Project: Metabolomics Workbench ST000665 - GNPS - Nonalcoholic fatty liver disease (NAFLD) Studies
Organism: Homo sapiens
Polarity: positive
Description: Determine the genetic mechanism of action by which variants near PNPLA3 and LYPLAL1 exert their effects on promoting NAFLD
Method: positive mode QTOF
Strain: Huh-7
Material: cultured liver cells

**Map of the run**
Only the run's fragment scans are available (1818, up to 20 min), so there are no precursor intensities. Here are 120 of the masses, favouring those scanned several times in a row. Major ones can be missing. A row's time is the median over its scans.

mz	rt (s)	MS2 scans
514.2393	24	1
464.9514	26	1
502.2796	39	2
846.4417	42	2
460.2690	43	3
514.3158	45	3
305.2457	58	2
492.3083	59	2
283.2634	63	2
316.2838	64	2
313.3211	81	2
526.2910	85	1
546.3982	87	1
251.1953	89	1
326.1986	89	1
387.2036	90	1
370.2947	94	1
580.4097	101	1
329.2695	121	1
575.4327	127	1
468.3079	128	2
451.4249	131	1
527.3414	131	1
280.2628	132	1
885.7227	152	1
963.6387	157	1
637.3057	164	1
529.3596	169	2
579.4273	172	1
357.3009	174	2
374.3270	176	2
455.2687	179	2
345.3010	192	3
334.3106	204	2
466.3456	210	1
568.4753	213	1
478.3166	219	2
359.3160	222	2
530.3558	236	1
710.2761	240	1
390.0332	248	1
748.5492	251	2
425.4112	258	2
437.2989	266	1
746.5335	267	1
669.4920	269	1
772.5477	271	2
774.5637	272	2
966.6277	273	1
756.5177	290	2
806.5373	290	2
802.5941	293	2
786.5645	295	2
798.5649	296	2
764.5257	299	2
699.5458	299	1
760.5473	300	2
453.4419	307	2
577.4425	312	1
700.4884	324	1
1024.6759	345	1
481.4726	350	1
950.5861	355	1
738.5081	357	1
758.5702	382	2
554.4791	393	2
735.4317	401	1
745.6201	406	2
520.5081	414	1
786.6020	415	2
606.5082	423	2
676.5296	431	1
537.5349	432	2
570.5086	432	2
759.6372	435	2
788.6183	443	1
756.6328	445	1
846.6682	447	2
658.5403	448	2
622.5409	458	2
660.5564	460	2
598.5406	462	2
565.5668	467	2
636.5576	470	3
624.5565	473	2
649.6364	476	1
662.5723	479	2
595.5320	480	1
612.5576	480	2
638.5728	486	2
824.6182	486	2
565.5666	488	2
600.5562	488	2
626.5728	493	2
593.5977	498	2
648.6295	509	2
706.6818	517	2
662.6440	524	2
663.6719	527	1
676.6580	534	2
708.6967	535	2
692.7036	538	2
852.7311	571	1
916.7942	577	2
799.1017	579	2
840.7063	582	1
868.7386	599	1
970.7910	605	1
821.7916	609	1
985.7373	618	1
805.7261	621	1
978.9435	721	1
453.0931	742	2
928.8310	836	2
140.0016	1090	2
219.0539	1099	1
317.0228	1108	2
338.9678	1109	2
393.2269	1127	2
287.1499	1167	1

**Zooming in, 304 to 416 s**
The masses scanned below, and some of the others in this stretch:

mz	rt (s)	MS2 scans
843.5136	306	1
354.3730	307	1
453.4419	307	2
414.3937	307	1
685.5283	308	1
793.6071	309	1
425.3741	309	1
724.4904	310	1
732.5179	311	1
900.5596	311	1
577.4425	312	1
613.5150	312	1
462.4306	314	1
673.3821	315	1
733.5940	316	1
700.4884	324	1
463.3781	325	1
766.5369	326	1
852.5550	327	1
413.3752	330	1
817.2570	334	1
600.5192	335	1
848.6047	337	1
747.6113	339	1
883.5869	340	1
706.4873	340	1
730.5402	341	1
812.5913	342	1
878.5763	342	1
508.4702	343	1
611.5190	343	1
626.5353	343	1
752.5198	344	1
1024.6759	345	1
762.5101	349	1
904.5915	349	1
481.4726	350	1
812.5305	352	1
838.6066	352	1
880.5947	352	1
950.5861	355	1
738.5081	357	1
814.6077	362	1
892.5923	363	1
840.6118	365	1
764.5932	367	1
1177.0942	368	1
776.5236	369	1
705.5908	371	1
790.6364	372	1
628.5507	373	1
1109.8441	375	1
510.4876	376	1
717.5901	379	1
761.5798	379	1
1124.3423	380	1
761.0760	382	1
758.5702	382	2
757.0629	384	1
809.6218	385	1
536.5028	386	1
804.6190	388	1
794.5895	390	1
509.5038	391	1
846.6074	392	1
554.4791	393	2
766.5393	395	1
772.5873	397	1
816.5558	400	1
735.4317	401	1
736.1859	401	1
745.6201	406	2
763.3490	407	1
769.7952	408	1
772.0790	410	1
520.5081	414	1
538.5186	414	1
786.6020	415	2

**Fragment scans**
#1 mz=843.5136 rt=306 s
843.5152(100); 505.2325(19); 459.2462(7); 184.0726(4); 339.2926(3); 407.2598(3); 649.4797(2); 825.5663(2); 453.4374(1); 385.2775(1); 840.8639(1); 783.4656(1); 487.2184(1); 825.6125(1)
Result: Ion C46H77NaO10P+, likely [M+Na]+ of C46H77O10P; structure open. (p = 0.94). Class: Glycerophospholipids.
Fragment ions:
- 339.2926 = C21H39O3+
- 385.2775 = C25H37O3+
- 505.2325 = C25H39NaO7P+
- 843.5152 = precursor

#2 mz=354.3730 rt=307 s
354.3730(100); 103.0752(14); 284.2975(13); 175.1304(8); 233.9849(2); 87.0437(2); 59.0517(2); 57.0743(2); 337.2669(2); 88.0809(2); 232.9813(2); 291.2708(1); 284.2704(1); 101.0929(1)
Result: Ion C23H48NO+, likely [M+H]+ of C23H47NO; structure open.

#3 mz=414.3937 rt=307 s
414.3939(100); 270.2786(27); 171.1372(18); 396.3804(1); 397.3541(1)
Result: Ion formula C25H52NO3+; adduct and structure open. (p = 0.97). Class: Fatty Acyls.
Fragment ions:
- 270.2786 = C17H36NO+ (loss of C8H16O2)
- 414.3939 = precursor

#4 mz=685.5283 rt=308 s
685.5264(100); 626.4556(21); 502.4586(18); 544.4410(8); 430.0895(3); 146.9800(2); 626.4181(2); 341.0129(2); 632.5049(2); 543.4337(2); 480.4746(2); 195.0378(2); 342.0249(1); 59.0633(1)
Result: Ion C36H75N2NaO6P+, likely [M+Na]+ of C36H75N2O6P; structure open. (p = 0.87). Class: Sphingolipids.
Fragment ions:
- 626.4556 = C33H66NNaO6P+ (loss of C3H9N)
- 685.5264 = precursor

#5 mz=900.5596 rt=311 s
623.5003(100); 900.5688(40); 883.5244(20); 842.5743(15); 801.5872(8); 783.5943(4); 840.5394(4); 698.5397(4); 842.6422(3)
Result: PI 38:6, C47H79O13P, [M+NH4]+; phosphatidylinositol by its class-specific fragments. Only the total of carbons and double bonds is known.
Fragment ions:
- 840.5394 = C45H79NO11P+ (loss of C2H4O2)
- 900.5688 = precursor

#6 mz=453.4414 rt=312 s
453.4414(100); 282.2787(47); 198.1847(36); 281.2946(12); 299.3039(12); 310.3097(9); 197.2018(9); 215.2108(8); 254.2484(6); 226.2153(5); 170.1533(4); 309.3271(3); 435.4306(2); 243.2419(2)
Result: Ion C28H57N2O2+, likely [M+H]+ of C28H56N2O2; structure open. (p = 0.97).
Fragment ions:
- 197.2018 = C12H25N2+
- 198.1847 = C12H24NO+
- 254.2484 = C16H32NO+ (loss of C12H25NO)
- 281.2946 = C18H37N2+ (loss of C10H20O2)
- 282.2787 = C18H36NO+ (loss of C10H21NO)
- 309.3271 = C20H41N2+ (loss of C8H16O2)
- 310.3097 = C20H40NO+ (loss of C8H17NO)
- 435.4306 = C28H55N2O+ (loss of H2O)
- 453.4414 = precursor
Possible structures for C28H56N2O2 [M+H]+ (probability):
- CCCCCCCCCCCCCCCC(=O)NCCNC(=O)CCCCCCCCC (in silico): 0.21
- something else: 0.79

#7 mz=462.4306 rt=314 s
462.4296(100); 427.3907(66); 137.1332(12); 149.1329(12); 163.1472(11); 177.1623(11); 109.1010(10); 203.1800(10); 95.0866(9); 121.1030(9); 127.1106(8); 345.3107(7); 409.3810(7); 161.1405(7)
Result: By mass alone: 161.1405 C6H17N4O+, 149.1329 C11H17+, 137.1332 C10H17+, 109.1010 C8H13+, 95.0866 C7H11+.

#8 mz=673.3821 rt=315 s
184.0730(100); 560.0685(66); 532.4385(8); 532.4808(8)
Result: Tentatively the lipid PS 27:5 (C33H54NO10P, [M+NH4]+). (p = 0.68).
Fragment ions:
- 184.0730 = C5H15NO4P+

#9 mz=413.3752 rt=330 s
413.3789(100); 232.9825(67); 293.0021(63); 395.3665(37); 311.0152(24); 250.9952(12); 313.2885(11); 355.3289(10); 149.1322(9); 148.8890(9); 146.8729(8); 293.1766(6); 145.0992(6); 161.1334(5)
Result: Losses from the precursor: H2O to 395.3665. By mass alone: 161.1334 C12H17+, 149.1322 C11H17+.

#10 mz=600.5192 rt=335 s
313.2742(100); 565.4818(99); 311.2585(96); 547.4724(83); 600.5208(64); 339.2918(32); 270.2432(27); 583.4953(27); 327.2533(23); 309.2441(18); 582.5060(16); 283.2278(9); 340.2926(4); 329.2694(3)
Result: Ion formula C35H70NO6+; adduct and structure open. (p = 0.99).
Fragment ions:
- 270.2432 = C16H32NO2+
- 283.2278 = C17H31O3+
- 309.2441 = C19H33O3+
- 311.2585 = C19H35O3+
- 313.2742 = C19H37O3+
- 327.2533 = C19H35O4+
- 339.2918 = C21H39O3+
- 547.4724 = C35H63O4+ (loss of 2 H2O + NH3)
- 565.4818 = C35H65O5+ (loss of H2O + NH3)
- 583.4953 = C35H67O6+ (loss of NH3)
- 600.5208 = precursor

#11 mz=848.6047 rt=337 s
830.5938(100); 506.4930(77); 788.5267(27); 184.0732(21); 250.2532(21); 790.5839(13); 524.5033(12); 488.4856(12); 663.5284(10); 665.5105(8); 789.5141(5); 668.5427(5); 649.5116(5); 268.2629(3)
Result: Ion formula C45H86NO13+; adduct and structure open. (p = 0.99). Class: Sphingolipids.
Fragment ions:
- 250.2532 = C17H32N+
- 488.4856 = C33H62NO+
- 506.4930 = C33H64NO2+
- 524.5033 = C33H66NO3+
- 788.5267 = C42H76O13+•

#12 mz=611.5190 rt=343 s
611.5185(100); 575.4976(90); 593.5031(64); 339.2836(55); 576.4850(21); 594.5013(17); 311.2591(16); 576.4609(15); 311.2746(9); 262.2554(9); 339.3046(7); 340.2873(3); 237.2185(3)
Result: Losses from the precursor: H2O + NH3 to 576.4850, 2 H2O to 575.4976.

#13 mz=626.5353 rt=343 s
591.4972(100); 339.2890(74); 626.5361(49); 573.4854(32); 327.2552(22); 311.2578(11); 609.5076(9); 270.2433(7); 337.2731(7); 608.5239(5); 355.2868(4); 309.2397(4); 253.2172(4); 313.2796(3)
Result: Ion C37H72NO6+, likely [M+NH4]+ of C37H68O6; structure open. (p = 0.96). Class: Glycerolipids.
Fragment ions:
- 270.2433 = C16H32NO2+
- 311.2578 = C19H35O3+
- 327.2552 = C19H35O4+
- 337.2731 = C21H37O3+
- 339.2890 = C21H39O3+
- 355.2868 = C21H39O4+
- 591.4972 = C37H67O5+ (loss of H2O + NH3)
- 608.5239 = C37H70NO5+ (loss of H2O)
- 609.5076 = C37H69O6+ (loss of NH3)
- 626.5361 = precursor

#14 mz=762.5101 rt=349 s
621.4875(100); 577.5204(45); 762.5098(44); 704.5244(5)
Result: PE 38:7, C43H72NO8P, [M+H]+; phosphatidylethanolamine by its class-specific fragments.
Fragment ions:
- 577.5204 = C37H69O4+ (loss of C6H4NO4P)
- 762.5098 = precursor

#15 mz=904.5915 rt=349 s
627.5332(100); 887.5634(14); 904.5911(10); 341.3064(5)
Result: Level 3: PI 38:4 | C47H83O13P | [M+NH4]+.
Fragment ions:
- 341.3064 = C21H41O3+
- 627.5332 = C41H71O4+
- 887.5634 = C47H84O13P+ (loss of NH3)
- 904.5911 = precursor

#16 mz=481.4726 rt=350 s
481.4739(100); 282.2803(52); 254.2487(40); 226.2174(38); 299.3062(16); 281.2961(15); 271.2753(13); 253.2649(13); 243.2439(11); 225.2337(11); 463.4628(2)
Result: Ion C30H61N2O2+, likely [M+H]+ of C30H60N2O2; structure open. (p = 0.98).
Fragment ions:
- 225.2337 = C14H29N2+
- 226.2174 = C14H28NO+
- 243.2439 = C14H31N2O+
- 253.2649 = C16H33N2+
- 254.2487 = C16H32NO+
- 271.2753 = C16H35N2O+
- 281.2961 = C18H37N2+
- 282.2803 = C18H36NO+ (loss of C12H25NO)
- 299.3062 = C18H39N2O+ (loss of C12H22O)
- 463.4628 = C30H59N2O+ (loss of H2O)
- 481.4739 = precursor
Possible structures for C30H60N2O2 [M+H]+ (probability):
- CCCCCCCCCCCCCCCC(=O)NCCNC(=O)CCCCCCCCCCC (in silico): 0.20
- N-[2-(tetradecanoylamino)ethyl]tetradecanamide, CCCCCCCCCCCCCC(=O)NCCNC(=O)CCCCCCCCCCCCC: 0.09
- something else: 0.71

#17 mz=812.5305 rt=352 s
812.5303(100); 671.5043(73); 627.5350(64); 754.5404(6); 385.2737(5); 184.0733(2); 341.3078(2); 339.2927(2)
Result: Tentative composition C47H75NO8P+. (p = 0.61). Class: Glycerophospholipids.
Fragment ions:
- 627.5350 = C41H71O4+ (loss of C6H4NO4P)
- 671.5043 = C45H67O4+ (loss of C2H8NO4P)
- 812.5303 = precursor

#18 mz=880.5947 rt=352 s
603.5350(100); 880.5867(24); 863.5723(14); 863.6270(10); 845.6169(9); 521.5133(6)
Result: Fragments are those of a phosphatidylinositol. Mass fits PI 36:2, C45H83O13P, as [M+NH4]+. Only the total of carbons and double bonds is known.
Fragment ions:
- 603.5350 = C39H71O4+
- 863.5723 = C45H84O13P+ (loss of NH3)
- 880.5867 = precursor

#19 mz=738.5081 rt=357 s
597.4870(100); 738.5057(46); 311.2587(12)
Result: [M+H]+ of PE 36:5, C41H72NO8P (rule-based lipid annotation).
Fragment ions:
- 311.2587 = C19H35O3+
- 738.5057 = precursor

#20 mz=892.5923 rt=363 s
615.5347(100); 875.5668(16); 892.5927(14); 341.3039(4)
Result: phosphatidylinositol; PI 37:3; C46H83O13P; [M+NH4]+.
Fragment ions:
- 341.3039 = C21H41O3+
- 615.5347 = C40H71O4+
- 875.5668 = C46H84O13P+ (loss of NH3)
- 892.5927 = precursor

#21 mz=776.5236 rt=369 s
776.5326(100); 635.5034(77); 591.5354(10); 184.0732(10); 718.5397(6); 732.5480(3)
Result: Precursor ion composition C44H75NO8P+; no structure assigned.
Fragment ions:
- 184.0732 = C5H15NO4P+
- 591.5354 = C38H71O4+ (loss of C6H4NO4P)
- 776.5326 = precursor

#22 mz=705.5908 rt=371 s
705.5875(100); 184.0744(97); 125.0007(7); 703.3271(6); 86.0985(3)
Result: Lipid: SM 34:0;O2 (C39H81N2O6P, [M+H]+). Sum composition; the individual chains are not resolved.
Fragment ions:
- 125.0007 = C2H6O4P+
- 184.0744 = C5H15NO4P+
- 705.5875 = precursor

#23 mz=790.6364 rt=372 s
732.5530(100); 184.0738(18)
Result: Ion formula C44H89NO8P+; adduct and structure open. (p = 0.93). Class: Glycerophospholipids.
Fragment ions:
- 184.0738 = C5H15NO4P+
- 732.5530 = C40H79NO8P+ (loss of C4H10)

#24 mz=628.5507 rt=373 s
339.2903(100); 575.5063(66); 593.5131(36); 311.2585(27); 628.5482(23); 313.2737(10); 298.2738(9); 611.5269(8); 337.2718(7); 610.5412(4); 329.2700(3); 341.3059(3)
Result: Ion formula C37H74NO6+; adduct and structure open. (p = 0.93). Class: Glycerolipids.
Fragment ions:
- 298.2738 = C18H36NO2+
- 311.2585 = C19H35O3+
- 313.2737 = C19H37O3+
- 339.2903 = C21H39O3+
- 575.5063 = C37H67O4+ (loss of 2 H2O + NH3)
- 593.5131 = C37H69O5+ (loss of H2O + NH3)
- 611.5269 = C37H71O6+ (loss of NH3)
- 628.5482 = precursor

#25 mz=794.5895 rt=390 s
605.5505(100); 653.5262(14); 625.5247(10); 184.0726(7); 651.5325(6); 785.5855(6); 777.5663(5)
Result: Level 3: PG 36:1 | C42H81O10P | [M+NH4]+. Only the total of carbons and double bonds is known.
Fragment ions:
- 605.5505 = C39H73O4+
- 625.5247 = C41H69O4+
- 651.5325 = C36H76O7P+ (loss of C6H9NO3)
- 777.5663 = C42H82O10P+ (loss of NH3)

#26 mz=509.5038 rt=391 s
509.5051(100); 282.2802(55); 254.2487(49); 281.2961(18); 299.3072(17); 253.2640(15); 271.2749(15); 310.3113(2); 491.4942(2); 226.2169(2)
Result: Ion C32H65N2O2+, likely [M+H]+ of C32H64N2O2; structure open. (p = 0.93). Class: Fatty Acyls.
Fragment ions:
- 253.2640 = C16H33N2+
- 254.2487 = C16H32NO+
- 271.2749 = C16H35N2O+
- 281.2961 = C18H37N2+
- 282.2802 = C18H36NO+
- 299.3072 = C18H39N2O+
- 310.3113 = C20H40NO+ (loss of C12H25NO)
- 509.5051 = precursor
Possible structures for C32H64N2O2 [M+H]+ (probability):
- N-[2-(tetradecanoylamino)ethyl]hexadecanamide, CCCCCCCCCCCCCCCC(=O)NCCNC(=O)CCCCCCCCCCCCC: 0.50
- something else: 0.50

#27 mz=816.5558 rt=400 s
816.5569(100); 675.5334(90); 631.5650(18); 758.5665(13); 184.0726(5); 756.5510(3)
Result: Formula only (level 4): ion C47H79NO8P+; adduct uncertain.
Fragment ions:
- 184.0726 = C5H15NO4P+
- 631.5650 = C41H75O4+ (loss of C6H4NO4P)
- 816.5569 = precursor

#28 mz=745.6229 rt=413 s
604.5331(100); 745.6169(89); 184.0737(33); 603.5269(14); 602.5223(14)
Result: Formula candidates: C42H86N2O6P+ 0.57. The first would be C42H85N2O6P as [M+H]+.

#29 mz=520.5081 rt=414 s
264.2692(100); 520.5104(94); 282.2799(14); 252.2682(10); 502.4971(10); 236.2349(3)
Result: Ion formula C34H66NO2+; adduct and structure open. (p = 1.00). Class: Sphingolipids.
Fragment ions:
- 252.2682 = C17H34N+
- 264.2692 = C18H34N+
- 282.2799 = C18H36NO+
- 502.4971 = C34H64NO+ (loss of H2O)
- 520.5104 = precursor

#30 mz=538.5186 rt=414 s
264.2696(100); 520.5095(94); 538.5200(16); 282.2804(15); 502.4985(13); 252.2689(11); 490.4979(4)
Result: Lipid: Cer 18:1;O2/16:0 (C34H67NO3, [M+H]+).
Fragment ions:
- 252.2689 = C17H34N+
- 264.2696 = C18H34N+
- 282.2804 = C18H36NO+
- 502.4985 = C34H64NO+ (loss of 2 H2O)
- 520.5095 = C34H66NO2+ (loss of H2O)
- 538.5200 = precursor

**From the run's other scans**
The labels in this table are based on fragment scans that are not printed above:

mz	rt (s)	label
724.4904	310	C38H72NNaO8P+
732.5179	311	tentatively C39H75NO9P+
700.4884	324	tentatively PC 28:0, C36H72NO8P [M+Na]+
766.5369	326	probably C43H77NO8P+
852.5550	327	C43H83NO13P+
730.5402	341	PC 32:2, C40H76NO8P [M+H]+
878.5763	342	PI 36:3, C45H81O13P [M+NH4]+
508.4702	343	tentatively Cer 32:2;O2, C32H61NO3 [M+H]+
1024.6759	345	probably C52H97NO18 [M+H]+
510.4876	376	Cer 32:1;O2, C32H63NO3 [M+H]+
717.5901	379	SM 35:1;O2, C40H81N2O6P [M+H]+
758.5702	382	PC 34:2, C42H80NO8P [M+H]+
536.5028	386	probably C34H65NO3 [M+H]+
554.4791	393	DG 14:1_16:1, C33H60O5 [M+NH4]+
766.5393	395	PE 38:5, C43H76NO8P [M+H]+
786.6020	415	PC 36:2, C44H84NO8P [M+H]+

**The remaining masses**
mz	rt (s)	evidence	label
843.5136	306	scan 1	probably C46H77O10P [M+Na]+
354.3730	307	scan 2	probably C23H47NO [M+H]+
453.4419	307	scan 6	probably C28H56N2O2 [M+H]+
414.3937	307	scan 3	C25H52NO3+
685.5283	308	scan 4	probably C36H75N2O6P [M+Na]+
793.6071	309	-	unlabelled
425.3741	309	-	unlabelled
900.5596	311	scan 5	PI 38:6, C47H79O13P [M+NH4]+
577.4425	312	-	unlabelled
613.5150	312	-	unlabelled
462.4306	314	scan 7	unlabelled
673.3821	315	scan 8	tentatively PS 27:5, C33H54NO10P [M+NH4]+
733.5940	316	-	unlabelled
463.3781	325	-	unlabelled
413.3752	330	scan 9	unlabelled
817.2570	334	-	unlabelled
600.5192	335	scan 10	C35H70NO6+
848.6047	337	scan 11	C45H86NO13+
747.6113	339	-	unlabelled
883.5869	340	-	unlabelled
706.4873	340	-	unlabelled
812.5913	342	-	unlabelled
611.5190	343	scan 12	unlabelled
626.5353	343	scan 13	probably C37H68O6 [M+NH4]+
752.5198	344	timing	probably [M+Na]+ of the molecule that gives 730.5402 (PC 32:2)
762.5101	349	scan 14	PE 38:7, C43H72NO8P [M+H]+
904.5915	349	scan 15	PI 38:4, C47H83O13P [M+NH4]+
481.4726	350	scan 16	probably C30H60N2O2 [M+H]+
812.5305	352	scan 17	tentatively C47H75NO8P+
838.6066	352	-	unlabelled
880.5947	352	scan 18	PI 36:2, C45H83O13P [M+NH4]+
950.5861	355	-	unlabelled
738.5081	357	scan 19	PE 36:5, C41H72NO8P [M+H]+
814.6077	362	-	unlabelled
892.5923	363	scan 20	PI 37:3, C46H83O13P [M+NH4]+
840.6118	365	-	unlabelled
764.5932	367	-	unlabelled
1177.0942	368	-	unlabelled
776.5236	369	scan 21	C44H75NO8P+
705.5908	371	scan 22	SM 34:0;O2, C39H81N2O6P [M+H]+
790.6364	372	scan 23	C44H89NO8P+
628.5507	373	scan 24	C37H74NO6+
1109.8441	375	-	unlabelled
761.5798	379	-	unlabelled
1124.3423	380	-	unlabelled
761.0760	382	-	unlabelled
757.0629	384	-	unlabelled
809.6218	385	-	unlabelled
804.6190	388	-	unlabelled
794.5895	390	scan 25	PG 36:1 or its isomer BMP, C42H81O10P [M+NH4]+
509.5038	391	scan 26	probably C32H64N2O2 [M+H]+
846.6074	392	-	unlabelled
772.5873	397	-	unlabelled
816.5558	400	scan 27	C47H79NO8P+
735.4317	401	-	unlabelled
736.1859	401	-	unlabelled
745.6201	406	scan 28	unlabelled
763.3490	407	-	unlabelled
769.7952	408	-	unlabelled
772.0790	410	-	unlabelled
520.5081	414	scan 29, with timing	probably [M+H-H2O]+ of the molecule that gives 538.5186 (Cer 18:1;O2/16:0)
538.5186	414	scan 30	Cer 18:1;O2/16:0, C34H67NO3 [M+H]+

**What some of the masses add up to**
- At 341 s, 2 masses probably come from one molecule, PC 32:2 (C40H76NO8P): 730.5402 [M+H]+ and 752.5198 [M+Na]+.
- At 414 s, 2 masses probably come from one molecule, Cer 18:1;O2/16:0 (C34H67NO3): 538.5186 [M+H]+ and 520.5081 [M+H-H2O]+.